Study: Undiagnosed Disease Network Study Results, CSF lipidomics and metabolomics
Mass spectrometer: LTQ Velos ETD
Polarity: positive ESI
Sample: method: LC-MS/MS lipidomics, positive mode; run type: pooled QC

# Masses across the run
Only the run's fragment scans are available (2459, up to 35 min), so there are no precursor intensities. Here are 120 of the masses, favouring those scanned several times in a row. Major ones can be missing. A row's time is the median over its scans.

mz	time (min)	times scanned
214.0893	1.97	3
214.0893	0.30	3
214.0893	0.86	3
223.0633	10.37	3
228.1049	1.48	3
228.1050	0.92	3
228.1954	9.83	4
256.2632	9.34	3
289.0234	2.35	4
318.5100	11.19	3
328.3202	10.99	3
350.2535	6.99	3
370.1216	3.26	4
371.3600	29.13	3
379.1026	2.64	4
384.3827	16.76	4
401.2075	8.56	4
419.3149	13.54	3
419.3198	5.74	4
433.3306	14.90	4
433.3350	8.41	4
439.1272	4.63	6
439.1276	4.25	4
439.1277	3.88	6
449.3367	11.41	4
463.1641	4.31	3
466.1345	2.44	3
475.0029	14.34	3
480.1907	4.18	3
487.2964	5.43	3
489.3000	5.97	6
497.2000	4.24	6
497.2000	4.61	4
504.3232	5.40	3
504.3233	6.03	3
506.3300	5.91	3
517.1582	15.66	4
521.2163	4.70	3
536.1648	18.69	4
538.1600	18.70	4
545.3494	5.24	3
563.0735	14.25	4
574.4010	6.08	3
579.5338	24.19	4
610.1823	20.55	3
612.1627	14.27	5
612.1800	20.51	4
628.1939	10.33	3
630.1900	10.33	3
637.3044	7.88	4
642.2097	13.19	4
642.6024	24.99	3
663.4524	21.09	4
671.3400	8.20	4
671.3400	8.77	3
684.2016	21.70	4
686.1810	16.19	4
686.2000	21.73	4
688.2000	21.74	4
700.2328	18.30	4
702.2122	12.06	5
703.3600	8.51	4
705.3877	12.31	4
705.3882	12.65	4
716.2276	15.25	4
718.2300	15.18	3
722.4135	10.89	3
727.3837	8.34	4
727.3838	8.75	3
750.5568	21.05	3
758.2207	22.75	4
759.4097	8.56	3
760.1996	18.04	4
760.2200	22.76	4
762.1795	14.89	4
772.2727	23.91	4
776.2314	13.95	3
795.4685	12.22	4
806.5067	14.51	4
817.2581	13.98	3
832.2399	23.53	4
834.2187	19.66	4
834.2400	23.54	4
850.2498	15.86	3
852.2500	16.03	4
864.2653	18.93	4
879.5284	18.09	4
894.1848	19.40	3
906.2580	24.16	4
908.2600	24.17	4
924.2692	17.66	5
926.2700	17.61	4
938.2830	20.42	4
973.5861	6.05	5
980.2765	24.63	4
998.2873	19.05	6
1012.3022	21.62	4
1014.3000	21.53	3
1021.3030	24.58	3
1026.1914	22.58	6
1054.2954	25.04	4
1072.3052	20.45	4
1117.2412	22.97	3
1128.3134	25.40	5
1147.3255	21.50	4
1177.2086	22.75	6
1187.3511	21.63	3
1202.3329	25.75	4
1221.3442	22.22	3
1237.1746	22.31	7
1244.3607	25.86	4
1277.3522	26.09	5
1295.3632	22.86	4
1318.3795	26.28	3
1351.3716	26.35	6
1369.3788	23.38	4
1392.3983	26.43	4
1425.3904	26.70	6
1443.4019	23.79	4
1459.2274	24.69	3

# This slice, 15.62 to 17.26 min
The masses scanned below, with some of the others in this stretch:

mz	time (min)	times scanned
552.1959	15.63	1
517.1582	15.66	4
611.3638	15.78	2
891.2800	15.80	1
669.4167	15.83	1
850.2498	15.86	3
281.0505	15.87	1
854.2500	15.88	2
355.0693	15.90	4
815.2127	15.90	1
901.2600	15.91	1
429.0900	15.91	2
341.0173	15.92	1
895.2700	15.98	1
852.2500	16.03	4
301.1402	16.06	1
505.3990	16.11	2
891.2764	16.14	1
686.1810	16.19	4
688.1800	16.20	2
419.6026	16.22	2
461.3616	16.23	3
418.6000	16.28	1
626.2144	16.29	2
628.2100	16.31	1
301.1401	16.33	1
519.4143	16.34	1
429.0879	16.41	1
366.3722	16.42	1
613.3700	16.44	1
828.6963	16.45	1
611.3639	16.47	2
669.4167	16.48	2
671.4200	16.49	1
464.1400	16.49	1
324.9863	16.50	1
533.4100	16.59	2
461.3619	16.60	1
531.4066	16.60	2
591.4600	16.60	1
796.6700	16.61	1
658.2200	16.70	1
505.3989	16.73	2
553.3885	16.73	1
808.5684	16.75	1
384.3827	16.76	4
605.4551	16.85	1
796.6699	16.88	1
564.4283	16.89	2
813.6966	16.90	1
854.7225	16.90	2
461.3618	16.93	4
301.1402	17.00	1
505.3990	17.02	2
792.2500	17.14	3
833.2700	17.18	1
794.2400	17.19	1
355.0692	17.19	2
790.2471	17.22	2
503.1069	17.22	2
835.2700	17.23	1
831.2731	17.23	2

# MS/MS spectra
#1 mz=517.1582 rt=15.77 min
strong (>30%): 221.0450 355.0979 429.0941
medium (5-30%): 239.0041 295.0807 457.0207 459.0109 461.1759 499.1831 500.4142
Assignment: Reads as siloxane background ion. This scan alone may not settle the call. Confidence 0.93.

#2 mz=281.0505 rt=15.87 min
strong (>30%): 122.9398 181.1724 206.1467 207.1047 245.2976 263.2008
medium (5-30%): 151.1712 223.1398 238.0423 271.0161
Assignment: No confident match or formula.

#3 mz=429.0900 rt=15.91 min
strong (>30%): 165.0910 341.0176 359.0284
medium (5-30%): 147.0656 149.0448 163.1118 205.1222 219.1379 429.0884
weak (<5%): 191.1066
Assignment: Reads as siloxane background ion. Confidence 0.95.

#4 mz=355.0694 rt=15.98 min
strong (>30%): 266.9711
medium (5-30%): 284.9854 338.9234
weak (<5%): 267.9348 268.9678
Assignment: Reads as inorganic or metal-containing ion. Confidence 0.65.

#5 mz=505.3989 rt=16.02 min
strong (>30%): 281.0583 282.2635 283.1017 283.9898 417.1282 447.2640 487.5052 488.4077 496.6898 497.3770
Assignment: Best ion formula, uncertain: C30H53N2O4+. This scan alone may not settle the call. Some main peaks are unassigned, so the spectrum may be mixed.

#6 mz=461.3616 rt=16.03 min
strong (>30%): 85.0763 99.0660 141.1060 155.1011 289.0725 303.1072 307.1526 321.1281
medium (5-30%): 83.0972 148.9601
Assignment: The ion is C29H49O4+. This scan alone may not settle the call. Some main peaks are unassigned, so the spectrum may be mixed.

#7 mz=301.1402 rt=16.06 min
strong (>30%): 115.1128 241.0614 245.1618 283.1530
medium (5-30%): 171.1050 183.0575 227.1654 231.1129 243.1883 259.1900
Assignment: The ion is C16H22NaO4+. Another ion of the same compound would help confirm this.

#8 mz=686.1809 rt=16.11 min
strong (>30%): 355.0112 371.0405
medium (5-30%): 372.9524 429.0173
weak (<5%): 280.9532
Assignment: Reads as siloxane background ion. This scan alone may not settle the call. Confidence 0.93.

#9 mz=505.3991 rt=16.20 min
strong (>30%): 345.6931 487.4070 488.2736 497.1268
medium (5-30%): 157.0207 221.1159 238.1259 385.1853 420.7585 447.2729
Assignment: Best ion formula, uncertain: C30H53N2O4+. This scan alone may not settle the call. Some main peaks are unassigned, so the spectrum may be mixed.

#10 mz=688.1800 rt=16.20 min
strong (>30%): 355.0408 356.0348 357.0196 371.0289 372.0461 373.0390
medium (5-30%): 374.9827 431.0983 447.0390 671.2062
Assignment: Reads as siloxane background ion. This scan alone may not settle the call. Confidence 0.93.

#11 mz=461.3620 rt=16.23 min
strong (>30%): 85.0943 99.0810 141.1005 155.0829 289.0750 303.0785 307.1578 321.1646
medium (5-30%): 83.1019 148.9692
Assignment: The ion is C29H49O4+. This scan alone may not settle the call. Some main peaks are unassigned, so the spectrum may be mixed.

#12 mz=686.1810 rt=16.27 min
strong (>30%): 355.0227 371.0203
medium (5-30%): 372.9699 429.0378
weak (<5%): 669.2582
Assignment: Reads as siloxane background ion. This scan alone may not settle the call. Confidence 0.93.

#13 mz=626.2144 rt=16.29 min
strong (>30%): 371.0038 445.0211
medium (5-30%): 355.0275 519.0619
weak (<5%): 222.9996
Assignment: Reads as siloxane background ion. This scan alone may not settle the call. Confidence 0.93.

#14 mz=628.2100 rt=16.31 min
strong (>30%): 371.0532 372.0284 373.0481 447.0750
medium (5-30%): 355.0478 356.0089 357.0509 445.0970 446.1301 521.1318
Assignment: Reads as siloxane background ion. This scan alone may not settle the call. Confidence 0.81.

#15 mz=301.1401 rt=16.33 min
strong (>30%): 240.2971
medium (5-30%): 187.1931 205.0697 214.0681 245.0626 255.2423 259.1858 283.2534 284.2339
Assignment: The ion is C16H22NaO4+. Another ion of the same compound would help confirm this.

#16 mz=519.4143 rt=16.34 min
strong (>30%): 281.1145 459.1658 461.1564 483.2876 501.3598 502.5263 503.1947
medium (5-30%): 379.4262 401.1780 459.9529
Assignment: Best ion formula, uncertain: C31H55N2O4+. This scan alone may not settle the call. Some main peaks are unassigned, so the spectrum may be mixed.

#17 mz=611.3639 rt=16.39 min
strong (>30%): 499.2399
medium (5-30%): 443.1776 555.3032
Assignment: Precursor loses C4H8 to 555.3032. Best ion formula, uncertain: C40H52O3P+. Confidence 0.66. Likely class: Benzene and substituted derivatives.
Structure candidates for C40H51O3P [M+H]+, most likely first: CC(C)(C)c1ccc(OP(Oc2ccc(-c3ccccc3)cc2)Oc2ccc(C(C)(C)C)cc2C(C)(C)C)c(C(C)(C)C)c1 (in silico): 0.10 | something else: 0.90

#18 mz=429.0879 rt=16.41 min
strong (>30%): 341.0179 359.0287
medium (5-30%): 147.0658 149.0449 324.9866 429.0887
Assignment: Reads as siloxane background ion. Confidence 0.95.

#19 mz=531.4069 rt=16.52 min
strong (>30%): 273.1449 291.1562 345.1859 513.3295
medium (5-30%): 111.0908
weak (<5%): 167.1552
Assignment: Best ion formula, uncertain: C30H59O5S+. This scan alone may not settle the call. Some main peaks are unassigned, so the spectrum may be mixed.

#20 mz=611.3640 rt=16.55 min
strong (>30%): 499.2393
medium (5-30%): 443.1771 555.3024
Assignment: Precursor loses C4H8 to 555.3024. Peaks explained: 555.3024 C36H44O3P+, 499.2393 C32H36O3P+. Best ion formula, uncertain: C40H52O3P+. Confidence 0.66. Likely class: Benzene and substituted derivatives.
Structure candidates for C40H51O3P [M+H]+, most likely first: CC(C)(C)c1ccc(OP(Oc2ccc(-c3ccccc3)cc2)Oc2ccc(C(C)(C)C)cc2C(C)(C)C)c(C(C)(C)C)c1 (in silico): 0.10 | something else: 0.90

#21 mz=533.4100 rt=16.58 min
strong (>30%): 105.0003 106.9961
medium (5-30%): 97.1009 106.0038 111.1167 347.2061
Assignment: By mass alone: 111.1167 C8H15+, 97.1009 C7H13+.

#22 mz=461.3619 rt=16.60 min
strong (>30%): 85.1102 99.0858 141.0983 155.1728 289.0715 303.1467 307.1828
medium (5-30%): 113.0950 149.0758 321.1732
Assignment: The ion is C29H49O4+. This scan alone may not settle the call. Some main peaks are unassigned, so the spectrum may be mixed.

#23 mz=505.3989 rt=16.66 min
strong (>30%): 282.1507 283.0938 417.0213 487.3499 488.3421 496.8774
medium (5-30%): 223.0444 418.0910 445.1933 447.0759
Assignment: Best ion formula, uncertain: C30H53N2O4+. This scan alone may not settle the call. Some main peaks are unassigned, so the spectrum may be mixed.

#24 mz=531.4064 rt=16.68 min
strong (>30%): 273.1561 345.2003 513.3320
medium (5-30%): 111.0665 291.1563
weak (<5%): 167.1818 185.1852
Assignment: Best ion formula, uncertain: C30H59O5S+. This scan alone may not settle the call. Some main peaks are unassigned, so the spectrum may be mixed.

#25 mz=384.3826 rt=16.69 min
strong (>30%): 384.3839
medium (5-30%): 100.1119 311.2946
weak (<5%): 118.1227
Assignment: [M+H]+ of C24H49NO2; a weak lead is Diethylaminoethyl stearate, CCCCCCCCCCCCCCCCCC(=O)OCCN(CC)CC or something close to it. Confidence 0.53. Likely class: Fatty Acyls.

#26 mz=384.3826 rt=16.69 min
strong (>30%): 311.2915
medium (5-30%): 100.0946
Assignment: The ion is C24H50NO2+. This scan alone may not settle the call.

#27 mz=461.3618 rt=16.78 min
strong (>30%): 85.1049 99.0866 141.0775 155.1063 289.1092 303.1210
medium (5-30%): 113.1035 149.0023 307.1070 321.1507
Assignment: The ion is C29H49O4+. This scan alone may not settle the call. Some main peaks are unassigned, so the spectrum may be mixed.

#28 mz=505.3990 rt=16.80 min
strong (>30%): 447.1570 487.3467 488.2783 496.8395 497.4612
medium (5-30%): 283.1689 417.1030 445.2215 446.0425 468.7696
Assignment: Best ion formula, uncertain: C30H53N2O4+. This scan alone may not settle the call. Some main peaks are unassigned, so the spectrum may be mixed.

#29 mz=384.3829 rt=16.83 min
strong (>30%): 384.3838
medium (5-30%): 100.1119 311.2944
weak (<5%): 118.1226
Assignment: [M+H]+ of C24H49NO2; a weak lead is Diethylaminoethyl stearate, CCCCCCCCCCCCCCCCCC(=O)OCCN(CC)CC or something close to it. Confidence 0.53. Likely class: Fatty Acyls.

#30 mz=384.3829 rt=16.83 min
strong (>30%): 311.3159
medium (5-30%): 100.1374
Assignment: The ion is C24H50NO2+.

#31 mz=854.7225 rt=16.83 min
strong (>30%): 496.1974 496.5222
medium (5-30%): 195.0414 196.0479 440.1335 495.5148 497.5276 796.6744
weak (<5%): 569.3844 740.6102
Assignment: Best ion formula, uncertain: C54H96NO6+.

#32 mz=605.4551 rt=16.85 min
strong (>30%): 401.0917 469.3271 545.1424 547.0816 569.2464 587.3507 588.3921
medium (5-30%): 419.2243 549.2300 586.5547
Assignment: Best ion formula, uncertain: C40H61O4+. This scan alone may not settle the call. Some main peaks are unassigned, so the spectrum may be mixed.

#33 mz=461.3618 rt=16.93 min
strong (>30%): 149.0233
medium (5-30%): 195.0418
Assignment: C29H49O4+; most likely C29H48O4 as [M+H]+. No structure assigned. Confidence 0.91. Likely class: Benzene and substituted derivatives.
Structure candidates for C29H48O4 [M+H]+, most likely first: 1-O-decyl 2-O-undecyl benzene-1,2-dicarboxylate, CCCCCCCCCCCOC(=O)c1ccccc1C(=O)OCCCCCCCCCC: 0.21 | 2-O-heptan-2-yl 1-O-tetradecyl benzene-1,2-dicarboxylate, CCCCCCCCCCCCCCOC(=O)c1ccccc1C(=O)OC(C)CCCCC: 0.06 | 2-henicosoxycarbonylbenzoic acid, CCCCCCCCCCCCCCCCCCCCCOC(=O)c1ccccc1C(=O)O: 0.05 | something else: 0.68

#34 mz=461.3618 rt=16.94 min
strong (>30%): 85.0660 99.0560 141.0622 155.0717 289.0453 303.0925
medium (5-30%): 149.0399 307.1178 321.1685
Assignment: Best ion formula, uncertain: C29H49O4+. This scan alone may not settle the call. Some main peaks are unassigned, so the spectrum may be mixed.

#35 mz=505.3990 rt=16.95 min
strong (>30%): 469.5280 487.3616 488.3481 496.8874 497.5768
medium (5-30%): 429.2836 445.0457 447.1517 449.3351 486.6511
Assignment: Best ion formula, uncertain: C30H53N2O4+. This scan alone may not settle the call.

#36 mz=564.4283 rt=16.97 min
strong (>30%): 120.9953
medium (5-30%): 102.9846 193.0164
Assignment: Fragment formulas: 120.9953 C3H5O3S+, 102.9846 C3H3O2S+. The ion is C30H62NO6S+. Confidence 0.92.

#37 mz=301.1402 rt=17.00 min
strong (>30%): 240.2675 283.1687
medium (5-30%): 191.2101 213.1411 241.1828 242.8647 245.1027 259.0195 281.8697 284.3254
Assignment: The ion is C16H22NaO4+. Another ion of the same compound would help confirm this.

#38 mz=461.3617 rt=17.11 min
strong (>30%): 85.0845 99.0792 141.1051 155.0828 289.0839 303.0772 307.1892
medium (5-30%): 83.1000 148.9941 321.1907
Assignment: Best ion formula, uncertain: C29H49O4+. This scan alone may not settle the call. Some main peaks are unassigned, so the spectrum may be mixed.

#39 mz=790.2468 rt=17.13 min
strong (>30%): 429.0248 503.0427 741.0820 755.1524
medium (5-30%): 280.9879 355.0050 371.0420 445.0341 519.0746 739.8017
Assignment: Reads as siloxane background ion. This scan alone may not settle the call. Confidence 0.93.

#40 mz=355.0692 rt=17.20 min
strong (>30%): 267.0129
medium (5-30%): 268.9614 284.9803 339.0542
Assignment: Reads as siloxane background ion. This scan alone may not settle the call. Confidence 0.93.

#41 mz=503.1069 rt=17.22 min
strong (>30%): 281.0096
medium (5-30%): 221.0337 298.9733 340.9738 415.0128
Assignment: Reads as siloxane background ion. This scan alone may not settle the call. Confidence 0.93.

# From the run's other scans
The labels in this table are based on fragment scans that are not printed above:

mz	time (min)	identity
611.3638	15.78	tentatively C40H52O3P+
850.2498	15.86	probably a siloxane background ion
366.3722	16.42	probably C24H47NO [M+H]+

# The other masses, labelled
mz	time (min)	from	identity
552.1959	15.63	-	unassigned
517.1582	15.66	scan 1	probably a siloxane background ion
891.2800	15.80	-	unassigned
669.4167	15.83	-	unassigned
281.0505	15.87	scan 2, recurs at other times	unassigned (perhaps background, or a peak's tail)
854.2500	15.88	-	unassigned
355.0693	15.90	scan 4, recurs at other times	probably an inorganic or metal-containing ion (perhaps background, or a peak's tail)
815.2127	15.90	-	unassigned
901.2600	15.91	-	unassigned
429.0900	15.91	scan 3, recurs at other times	probably a siloxane background ion (perhaps background, or a peak's tail)
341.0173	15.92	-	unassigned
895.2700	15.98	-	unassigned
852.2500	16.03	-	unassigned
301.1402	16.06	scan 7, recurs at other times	probably C16H22NaO4+ (perhaps background, or a peak's tail)
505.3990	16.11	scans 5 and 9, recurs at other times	tentatively C30H53N2O4+ (the spectrum may be mixed) (perhaps background, or a peak's tail)
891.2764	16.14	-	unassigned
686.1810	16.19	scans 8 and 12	probably a siloxane background ion
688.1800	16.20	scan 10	probably a siloxane background ion
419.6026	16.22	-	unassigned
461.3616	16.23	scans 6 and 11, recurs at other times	probably C29H49O4+ (the spectrum may be mixed) (perhaps background, or a peak's tail)
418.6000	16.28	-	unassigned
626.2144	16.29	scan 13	probably a siloxane background ion
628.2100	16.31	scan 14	probably a siloxane background ion
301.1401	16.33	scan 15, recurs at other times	probably C16H22NaO4+ (perhaps background, or a peak's tail)
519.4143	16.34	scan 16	tentatively C31H55N2O4+ (the spectrum may be mixed)
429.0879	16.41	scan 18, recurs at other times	probably a siloxane background ion (perhaps background, or a peak's tail)
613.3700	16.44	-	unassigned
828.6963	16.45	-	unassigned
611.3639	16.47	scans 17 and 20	tentatively C40H52O3P+
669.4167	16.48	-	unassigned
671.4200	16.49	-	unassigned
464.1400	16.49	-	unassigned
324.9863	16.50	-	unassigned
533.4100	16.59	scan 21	unassigned
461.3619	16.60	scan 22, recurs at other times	probably C29H49O4+ (the spectrum may be mixed) (perhaps background, or a peak's tail)
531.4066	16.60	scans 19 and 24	tentatively C30H59O5S+ (the spectrum may be mixed)
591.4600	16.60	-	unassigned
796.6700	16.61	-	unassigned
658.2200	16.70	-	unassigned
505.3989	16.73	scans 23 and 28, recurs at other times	tentatively C30H53N2O4+ (the spectrum may be mixed) (perhaps background, or a peak's tail)
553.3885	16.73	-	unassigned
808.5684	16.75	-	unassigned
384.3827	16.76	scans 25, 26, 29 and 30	tentatively Diethylaminoethyl stearate or an isomer, C24H49NO2 [M+H]+, usually a lab contaminant
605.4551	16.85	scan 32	tentatively C40H61O4+ (the spectrum may be mixed)
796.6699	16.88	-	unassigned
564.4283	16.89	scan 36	C30H62NO6S+
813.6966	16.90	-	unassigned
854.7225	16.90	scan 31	tentatively C54H96NO6+
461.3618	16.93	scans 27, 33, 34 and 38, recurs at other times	probably C29H48O4 [M+H]+ (perhaps background, or a peak's tail)
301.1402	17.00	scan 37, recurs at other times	probably C16H22NaO4+ (perhaps background, or a peak's tail)
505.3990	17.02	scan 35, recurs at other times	tentatively C30H53N2O4+ (perhaps background, or a peak's tail)
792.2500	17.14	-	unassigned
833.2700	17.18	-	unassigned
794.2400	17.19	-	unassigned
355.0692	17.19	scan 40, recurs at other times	probably a siloxane background ion (perhaps background, or a peak's tail)
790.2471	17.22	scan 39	probably a siloxane background ion
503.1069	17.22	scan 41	probably a siloxane background ion
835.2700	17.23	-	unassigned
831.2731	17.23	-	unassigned